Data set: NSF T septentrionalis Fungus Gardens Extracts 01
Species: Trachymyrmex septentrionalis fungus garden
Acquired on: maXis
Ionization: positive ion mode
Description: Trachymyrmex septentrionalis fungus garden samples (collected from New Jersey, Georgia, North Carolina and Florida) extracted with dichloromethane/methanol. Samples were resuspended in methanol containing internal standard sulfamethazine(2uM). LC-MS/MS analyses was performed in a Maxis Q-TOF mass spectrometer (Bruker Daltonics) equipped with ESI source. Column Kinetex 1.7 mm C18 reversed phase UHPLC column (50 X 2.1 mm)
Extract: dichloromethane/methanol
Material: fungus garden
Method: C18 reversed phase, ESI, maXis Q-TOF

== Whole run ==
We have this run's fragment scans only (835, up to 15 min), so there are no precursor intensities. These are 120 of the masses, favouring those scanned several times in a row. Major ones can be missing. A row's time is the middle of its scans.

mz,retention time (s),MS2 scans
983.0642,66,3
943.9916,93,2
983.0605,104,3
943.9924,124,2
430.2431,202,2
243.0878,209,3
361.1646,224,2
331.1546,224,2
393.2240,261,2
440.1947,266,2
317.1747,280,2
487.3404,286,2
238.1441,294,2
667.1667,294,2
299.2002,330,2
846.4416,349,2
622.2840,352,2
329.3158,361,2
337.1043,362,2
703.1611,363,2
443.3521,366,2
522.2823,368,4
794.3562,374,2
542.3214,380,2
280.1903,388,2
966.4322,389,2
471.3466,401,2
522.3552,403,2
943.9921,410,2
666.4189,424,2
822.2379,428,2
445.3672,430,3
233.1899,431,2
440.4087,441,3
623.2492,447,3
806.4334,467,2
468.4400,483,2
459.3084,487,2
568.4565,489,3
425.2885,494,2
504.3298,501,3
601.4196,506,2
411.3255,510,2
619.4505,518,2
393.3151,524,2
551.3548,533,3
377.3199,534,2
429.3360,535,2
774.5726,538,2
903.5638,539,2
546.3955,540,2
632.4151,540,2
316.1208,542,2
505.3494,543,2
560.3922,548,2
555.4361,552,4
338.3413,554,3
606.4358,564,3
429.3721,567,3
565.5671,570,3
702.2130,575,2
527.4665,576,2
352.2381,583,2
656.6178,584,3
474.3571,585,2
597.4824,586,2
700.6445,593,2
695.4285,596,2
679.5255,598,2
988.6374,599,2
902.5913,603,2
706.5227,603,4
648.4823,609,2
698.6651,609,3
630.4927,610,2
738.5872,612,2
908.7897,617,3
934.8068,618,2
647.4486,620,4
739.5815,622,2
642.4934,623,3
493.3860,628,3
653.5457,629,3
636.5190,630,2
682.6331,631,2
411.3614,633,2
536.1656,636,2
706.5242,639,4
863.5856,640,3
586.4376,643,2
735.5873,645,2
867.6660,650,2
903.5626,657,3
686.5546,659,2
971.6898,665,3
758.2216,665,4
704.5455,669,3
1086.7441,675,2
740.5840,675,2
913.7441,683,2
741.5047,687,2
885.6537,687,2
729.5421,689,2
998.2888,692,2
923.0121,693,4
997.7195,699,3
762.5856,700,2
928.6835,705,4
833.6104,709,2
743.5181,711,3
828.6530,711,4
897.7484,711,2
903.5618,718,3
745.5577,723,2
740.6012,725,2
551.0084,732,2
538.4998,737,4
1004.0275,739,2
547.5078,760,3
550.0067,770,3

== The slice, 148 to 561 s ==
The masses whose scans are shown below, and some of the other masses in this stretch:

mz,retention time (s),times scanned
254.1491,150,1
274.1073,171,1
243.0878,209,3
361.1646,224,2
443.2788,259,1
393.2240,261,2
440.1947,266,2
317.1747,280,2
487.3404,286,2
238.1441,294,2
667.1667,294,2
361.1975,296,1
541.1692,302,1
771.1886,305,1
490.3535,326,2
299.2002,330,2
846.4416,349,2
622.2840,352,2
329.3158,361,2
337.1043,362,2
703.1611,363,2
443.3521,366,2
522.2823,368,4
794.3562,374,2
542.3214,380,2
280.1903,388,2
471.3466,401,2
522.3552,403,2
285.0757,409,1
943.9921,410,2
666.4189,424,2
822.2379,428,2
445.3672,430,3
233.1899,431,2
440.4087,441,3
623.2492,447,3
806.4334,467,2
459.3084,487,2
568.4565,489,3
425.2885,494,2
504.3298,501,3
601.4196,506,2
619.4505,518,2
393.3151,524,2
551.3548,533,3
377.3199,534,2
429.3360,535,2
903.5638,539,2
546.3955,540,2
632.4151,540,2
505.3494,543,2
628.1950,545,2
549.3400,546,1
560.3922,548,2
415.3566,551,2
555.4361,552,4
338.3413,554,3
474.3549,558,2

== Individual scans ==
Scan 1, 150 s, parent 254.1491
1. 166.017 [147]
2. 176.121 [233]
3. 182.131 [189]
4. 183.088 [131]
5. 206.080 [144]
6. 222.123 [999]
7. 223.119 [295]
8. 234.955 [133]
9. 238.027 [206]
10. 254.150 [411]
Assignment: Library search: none. Formula candidates: C12H20N3O3+, score 0.10. Neutral losses: CH4O to 222.123.

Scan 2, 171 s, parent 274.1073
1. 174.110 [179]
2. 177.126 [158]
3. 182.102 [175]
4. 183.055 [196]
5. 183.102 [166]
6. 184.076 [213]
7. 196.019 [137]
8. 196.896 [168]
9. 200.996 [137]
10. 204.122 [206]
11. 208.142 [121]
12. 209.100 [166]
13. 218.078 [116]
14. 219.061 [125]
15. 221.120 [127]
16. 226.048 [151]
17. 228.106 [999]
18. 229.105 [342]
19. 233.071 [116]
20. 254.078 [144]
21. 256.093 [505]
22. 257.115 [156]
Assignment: Tentative composition C15H16NO4+. This scan alone may not settle the call. Much of the strong signal is not assigned to this ion.

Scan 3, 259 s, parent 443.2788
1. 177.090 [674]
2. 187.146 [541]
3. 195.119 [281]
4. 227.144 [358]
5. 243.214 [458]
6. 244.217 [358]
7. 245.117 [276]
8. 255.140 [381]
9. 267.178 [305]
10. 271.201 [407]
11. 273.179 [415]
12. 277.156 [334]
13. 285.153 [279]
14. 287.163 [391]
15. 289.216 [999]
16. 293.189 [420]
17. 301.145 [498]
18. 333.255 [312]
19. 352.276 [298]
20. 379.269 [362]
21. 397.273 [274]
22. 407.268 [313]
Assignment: Composition C27H39O5+; not identified further.

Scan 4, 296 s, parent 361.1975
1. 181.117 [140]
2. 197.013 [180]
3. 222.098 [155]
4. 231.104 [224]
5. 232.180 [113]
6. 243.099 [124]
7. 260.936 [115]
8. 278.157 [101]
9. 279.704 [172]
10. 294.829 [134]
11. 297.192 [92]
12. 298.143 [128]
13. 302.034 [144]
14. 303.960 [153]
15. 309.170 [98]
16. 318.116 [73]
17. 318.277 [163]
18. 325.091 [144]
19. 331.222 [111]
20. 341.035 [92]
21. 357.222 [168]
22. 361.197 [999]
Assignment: Tentative composition C19H30NaO5+. Another ion of the same compound would help confirm this. Much of the strong signal is not assigned to this ion.

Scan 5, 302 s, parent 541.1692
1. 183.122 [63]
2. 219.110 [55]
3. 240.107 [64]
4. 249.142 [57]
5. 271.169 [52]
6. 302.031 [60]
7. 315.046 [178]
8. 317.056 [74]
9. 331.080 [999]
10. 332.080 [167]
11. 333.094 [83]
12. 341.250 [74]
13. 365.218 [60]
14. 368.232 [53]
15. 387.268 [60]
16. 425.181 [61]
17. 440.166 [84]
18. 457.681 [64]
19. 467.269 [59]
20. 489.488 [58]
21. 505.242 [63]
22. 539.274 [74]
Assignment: Tentative composition C26H30NaO11+. This scan alone may not settle the call. Confidence 0.77.
Peak assignments: 333.094 C15H18NaO7+; 331.080 C17H15O7+; 315.046 C14H12NaO7+; 271.169 C18H23O2+

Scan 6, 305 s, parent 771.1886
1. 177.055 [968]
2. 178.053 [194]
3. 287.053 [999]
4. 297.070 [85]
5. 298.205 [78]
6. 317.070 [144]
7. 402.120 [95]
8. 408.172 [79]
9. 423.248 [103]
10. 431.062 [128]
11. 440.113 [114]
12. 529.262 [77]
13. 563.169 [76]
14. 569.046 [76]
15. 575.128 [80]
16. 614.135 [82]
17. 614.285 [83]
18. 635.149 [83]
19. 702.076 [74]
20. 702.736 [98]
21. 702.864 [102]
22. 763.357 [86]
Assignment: Tentative composition C38H36NaO16+. Confidence 0.54.
Peak assignments: 635.149 C34H28NaO11+; 575.128 C32H24NaO9+; 431.062 C20H15O11+; 317.070 C9H17O12+; 287.053 C13H12NaO6+; 177.055 C10H9O3+

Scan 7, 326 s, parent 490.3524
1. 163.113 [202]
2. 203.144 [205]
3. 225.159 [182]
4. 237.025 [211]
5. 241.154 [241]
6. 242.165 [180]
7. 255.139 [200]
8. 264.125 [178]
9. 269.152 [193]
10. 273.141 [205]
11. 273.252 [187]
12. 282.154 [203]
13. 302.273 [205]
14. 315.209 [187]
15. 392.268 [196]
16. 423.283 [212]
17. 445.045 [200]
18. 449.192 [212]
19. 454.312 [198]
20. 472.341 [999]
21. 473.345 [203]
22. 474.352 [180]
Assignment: Tentative composition C29H48NO5+.

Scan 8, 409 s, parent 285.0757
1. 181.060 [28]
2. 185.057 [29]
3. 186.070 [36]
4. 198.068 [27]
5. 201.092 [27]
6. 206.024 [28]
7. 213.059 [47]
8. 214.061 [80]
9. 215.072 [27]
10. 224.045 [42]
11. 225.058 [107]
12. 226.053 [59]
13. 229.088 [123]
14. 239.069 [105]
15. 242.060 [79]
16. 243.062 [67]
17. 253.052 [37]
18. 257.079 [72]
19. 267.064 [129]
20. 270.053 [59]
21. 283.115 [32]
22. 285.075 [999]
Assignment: Composition C16H13O5+; not identified further.

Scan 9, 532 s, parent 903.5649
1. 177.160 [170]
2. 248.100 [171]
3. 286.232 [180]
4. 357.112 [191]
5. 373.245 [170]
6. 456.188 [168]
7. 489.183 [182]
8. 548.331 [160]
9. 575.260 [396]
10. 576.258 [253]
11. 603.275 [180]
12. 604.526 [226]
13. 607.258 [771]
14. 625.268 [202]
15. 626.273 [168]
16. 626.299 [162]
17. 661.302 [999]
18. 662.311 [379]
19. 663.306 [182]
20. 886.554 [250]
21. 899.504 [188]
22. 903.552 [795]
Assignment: Tentative composition C55H75N4O7+. This scan alone may not settle the call. Confidence 0.73.
Peak assignments: 903.552 precursor; 662.311 C41H44NO7+; 661.302 C39H41N4O6+; 626.299 C37H42N2O7+•; 626.273 C35H38N4O7+•; 625.268 C35H37N4O7+; 607.258 C37H37NO7+•; 603.275 C39H39O6+; 576.258 C31H36N4O7+•; 575.260 C32H37N3O7+•; 373.245 C17H33N4O5+; 177.160 C8H21N2O2+

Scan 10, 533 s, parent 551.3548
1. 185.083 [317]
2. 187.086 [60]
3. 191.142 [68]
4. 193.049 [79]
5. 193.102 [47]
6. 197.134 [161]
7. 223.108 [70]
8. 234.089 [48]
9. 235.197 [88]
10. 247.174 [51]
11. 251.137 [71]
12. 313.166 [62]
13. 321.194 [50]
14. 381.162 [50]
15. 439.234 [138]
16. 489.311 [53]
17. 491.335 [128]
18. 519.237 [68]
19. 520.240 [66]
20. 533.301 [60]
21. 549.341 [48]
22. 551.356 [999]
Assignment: Tentative composition C29H52NaO8+. This scan alone may not settle the call.

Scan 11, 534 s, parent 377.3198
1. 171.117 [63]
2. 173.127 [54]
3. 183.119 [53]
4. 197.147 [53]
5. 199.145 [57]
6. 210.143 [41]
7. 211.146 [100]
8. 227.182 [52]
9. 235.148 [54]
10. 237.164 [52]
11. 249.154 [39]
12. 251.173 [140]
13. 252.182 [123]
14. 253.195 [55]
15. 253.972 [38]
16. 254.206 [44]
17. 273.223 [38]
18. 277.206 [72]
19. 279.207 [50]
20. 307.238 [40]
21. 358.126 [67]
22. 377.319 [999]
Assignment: Tentative composition C28H41+. This scan alone may not settle the call.

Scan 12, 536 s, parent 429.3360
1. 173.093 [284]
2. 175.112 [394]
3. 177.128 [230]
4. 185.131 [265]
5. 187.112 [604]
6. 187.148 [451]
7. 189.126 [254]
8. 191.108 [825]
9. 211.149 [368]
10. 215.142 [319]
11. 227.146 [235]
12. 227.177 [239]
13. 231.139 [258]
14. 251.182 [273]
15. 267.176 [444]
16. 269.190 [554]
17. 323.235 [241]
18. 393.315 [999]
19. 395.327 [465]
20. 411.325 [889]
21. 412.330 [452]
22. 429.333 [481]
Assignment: C28H45O3+; most likely C28H44O3 as [M+H]+. No structure assigned.

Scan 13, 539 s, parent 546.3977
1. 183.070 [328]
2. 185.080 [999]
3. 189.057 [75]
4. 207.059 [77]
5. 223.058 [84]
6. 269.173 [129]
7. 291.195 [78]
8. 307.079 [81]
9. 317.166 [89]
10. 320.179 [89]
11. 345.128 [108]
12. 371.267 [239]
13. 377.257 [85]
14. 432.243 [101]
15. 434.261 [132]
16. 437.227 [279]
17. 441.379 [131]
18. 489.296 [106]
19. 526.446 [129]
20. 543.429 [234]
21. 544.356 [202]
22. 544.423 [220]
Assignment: Tentative composition C29H56NO8+. Another ion of the same compound would help confirm this.

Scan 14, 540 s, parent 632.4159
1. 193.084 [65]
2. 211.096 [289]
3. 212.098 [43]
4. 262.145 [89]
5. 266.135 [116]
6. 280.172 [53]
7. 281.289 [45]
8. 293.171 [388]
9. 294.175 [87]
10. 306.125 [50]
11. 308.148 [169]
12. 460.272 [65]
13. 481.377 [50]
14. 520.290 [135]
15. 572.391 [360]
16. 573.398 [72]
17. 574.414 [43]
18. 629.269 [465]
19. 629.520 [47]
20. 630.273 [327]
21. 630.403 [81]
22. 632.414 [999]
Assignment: Tentative composition C36H58NO8+. This scan alone may not settle the call.

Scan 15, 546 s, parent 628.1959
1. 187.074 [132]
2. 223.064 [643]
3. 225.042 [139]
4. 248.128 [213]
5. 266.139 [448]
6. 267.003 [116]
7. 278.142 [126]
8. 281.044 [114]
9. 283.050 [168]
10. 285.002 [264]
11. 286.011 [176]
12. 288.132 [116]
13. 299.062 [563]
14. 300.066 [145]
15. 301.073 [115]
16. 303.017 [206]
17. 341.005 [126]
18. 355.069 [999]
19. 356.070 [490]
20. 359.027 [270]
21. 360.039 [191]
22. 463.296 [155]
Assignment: Likely siloxane background ion. This scan alone may not settle the call. Confidence 0.93.

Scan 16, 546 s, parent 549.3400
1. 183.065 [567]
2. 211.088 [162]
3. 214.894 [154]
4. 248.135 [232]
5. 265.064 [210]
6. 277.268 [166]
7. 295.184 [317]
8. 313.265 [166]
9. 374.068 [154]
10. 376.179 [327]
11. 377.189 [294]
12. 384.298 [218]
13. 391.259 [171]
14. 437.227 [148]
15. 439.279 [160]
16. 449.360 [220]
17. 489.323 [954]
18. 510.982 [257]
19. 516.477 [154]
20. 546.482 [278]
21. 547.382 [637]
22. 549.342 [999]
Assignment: Tentative composition C29H50NaO8+. Much of the strong signal is not assigned to this ion.

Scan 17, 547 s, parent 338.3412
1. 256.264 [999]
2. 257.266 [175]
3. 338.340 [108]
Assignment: [M+H]+ of C22H43NO; probably N-cyclohexylhexadecanamide, CCCCCCCCCCCCCCCC(=O)NC1CCCCC1 or a near isomer. Confidence 0.75. Class: Fatty Acyls.
Peak assignments: 338.340 precursor; 256.264 C16H34NO+ (C6H10 lost)

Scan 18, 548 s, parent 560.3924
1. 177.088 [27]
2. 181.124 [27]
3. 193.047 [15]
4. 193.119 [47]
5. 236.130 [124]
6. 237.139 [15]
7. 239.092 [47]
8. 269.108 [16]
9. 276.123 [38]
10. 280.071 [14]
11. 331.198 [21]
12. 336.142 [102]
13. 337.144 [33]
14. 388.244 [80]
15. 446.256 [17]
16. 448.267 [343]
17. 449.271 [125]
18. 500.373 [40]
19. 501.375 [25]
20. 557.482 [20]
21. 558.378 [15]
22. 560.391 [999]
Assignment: C31H55NNaO6+; most likely C31H55NO6 as [M+Na]+. No structure assigned. This scan alone may not settle the call. Confidence 0.73.
Peak assignments: 560.391 precursor; 500.373 C31H50NO4+; 448.267 C23H39NNaO6+; 388.244 C21H35NNaO4+; 336.142 C15H23NNaO6+; 276.123 C15H18NO4+; 239.092 C12H15O5+; 193.119 C10H18NaO2+; 193.047 C8H10NaO4+; 177.088 C9H14NaO2+

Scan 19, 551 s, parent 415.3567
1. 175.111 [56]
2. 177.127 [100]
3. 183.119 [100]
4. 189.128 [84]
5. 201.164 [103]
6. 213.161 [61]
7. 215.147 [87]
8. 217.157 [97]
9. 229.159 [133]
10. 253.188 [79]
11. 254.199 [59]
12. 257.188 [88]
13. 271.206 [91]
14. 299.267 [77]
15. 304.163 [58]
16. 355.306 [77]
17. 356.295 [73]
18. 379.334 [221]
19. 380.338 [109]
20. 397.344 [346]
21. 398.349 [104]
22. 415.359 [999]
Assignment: Composition C28H47O2+; not identified further.

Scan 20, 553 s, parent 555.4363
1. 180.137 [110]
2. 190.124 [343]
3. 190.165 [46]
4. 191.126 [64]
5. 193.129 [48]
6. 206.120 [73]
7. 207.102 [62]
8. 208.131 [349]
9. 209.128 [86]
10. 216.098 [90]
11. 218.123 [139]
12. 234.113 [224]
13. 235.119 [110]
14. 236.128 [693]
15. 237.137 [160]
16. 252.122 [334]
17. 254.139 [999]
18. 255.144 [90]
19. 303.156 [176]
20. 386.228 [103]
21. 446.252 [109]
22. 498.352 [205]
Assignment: Elutes with scan 18, and the two masses fit one molecule, C31H55NO6, as [M+Na]+ there and [M+NH4]+ here. That would make the ion C31H59N2O6+.
Peak assignments: 303.156 C13H23N2O6+; 254.139 C13H20NO4+; 252.122 C13H18NO4+; 237.137 C13H19NO3+•; 236.128 C13H18NO3+; 234.113 C13H16NO3+; 209.128 C11H17N2O2+; 207.102 C12H15O3+

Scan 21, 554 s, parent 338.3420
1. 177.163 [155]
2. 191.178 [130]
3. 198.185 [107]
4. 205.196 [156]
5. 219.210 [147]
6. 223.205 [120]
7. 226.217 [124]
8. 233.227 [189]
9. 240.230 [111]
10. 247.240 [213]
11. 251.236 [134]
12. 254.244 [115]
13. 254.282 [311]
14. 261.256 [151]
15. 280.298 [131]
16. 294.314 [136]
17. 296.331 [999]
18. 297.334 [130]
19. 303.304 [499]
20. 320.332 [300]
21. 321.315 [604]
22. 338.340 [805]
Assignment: Tentatively the lipid FA 22:1 amide (C22H43NO, [M+H]+). Confidence 0.66.
Peak assignments: 338.340 precursor; 321.315 C22H41O+ (NH3 lost); 320.332 C22H42N+ (H2O lost); 303.304 C22H39+ (H2O + NH3 lost); 296.331 C20H42N+ (C2H2O lost); 294.314 C20H40N+ (C2H4O lost); 251.236 C17H31O+ (C5H13N lost); 226.217 C14H28NO+; 223.205 C15H27O+; 198.185 C12H24NO+; 177.163 C13H21+

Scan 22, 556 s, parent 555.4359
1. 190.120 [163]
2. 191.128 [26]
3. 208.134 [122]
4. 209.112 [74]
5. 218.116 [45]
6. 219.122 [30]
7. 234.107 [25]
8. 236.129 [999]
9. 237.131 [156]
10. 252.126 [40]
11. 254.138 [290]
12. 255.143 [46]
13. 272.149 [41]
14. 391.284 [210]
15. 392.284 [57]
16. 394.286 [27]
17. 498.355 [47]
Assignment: Elutes with scan 18, and together they fit one molecule, C31H55NO6, as [M+Na]+ there and [M+NH4]+ here. So this ion is probably C31H59N2O6+.
Peak assignments: 272.149 C13H22NO5+; 254.138 C13H20NO4+; 236.129 C13H18NO3+; 209.112 C7H17N2O5+

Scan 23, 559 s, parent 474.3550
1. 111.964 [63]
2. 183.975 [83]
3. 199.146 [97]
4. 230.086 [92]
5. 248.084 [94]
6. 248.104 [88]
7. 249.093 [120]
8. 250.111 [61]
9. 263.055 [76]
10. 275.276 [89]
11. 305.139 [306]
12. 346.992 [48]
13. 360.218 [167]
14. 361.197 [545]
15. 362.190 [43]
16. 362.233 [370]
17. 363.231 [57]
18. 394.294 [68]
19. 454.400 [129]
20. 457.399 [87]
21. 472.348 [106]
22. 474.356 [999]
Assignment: Tentative composition C29H48NO4+. This scan alone may not settle the call.

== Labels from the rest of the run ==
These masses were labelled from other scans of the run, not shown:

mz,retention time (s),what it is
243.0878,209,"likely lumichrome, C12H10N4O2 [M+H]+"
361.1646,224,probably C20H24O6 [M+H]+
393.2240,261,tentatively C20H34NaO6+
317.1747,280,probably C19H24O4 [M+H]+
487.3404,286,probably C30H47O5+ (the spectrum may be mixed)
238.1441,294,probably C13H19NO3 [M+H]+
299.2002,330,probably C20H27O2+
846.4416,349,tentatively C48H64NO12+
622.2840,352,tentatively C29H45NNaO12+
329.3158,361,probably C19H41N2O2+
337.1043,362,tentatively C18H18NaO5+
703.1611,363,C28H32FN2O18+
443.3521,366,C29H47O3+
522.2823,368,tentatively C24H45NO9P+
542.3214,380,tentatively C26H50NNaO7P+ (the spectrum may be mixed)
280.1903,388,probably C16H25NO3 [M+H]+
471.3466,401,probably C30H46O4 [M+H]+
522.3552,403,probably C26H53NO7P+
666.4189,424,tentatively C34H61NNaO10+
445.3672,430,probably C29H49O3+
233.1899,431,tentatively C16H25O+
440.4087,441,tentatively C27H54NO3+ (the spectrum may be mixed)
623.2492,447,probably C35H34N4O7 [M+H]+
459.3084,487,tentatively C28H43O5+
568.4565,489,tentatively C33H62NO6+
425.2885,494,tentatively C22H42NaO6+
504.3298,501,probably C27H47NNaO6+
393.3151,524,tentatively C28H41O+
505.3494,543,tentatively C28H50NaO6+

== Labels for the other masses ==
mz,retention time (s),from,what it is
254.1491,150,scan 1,unknown
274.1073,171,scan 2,tentatively C15H16NO4+ (the spectrum may be mixed)
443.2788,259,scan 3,probably C27H39O5+
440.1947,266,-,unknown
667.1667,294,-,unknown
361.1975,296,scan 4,tentatively C19H30NaO5+ (the spectrum may be mixed)
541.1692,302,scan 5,tentatively C26H30NaO11+
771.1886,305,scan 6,tentatively C38H36NaO16+
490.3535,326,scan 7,tentatively C29H48NO5+
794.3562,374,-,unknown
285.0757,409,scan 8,probably C16H13O5+
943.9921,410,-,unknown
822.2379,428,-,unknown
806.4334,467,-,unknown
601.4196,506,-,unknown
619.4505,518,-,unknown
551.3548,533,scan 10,tentatively C29H52NaO8+
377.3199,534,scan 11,tentatively C28H41+
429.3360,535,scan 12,probably C28H44O3 [M+H]+
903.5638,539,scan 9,tentatively C55H75N4O7+
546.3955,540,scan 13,tentatively C29H56NO8+
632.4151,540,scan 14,tentatively C36H58NO8+
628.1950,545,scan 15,probably a siloxane background ion
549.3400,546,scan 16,tentatively C29H50NaO8+ (the spectrum may be mixed)
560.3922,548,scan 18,probably C31H55NO6 [M+Na]+
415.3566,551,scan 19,probably C28H47O2+
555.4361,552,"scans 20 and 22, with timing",probably [M+NH4]+ of the molecule that gives 560.3922 (C31H55NO6)
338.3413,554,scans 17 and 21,"likely N-cyclohexylhexadecanamide or an isomer, C22H43NO [M+H]+, usually a lab contaminant"
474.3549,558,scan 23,tentatively C29H48NO4+

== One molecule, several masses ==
- At 548 s, 2 masses probably come from one molecule, C31H55NO6: 560.3922 [M+Na]+ and 555.4361 [M+NH4]+.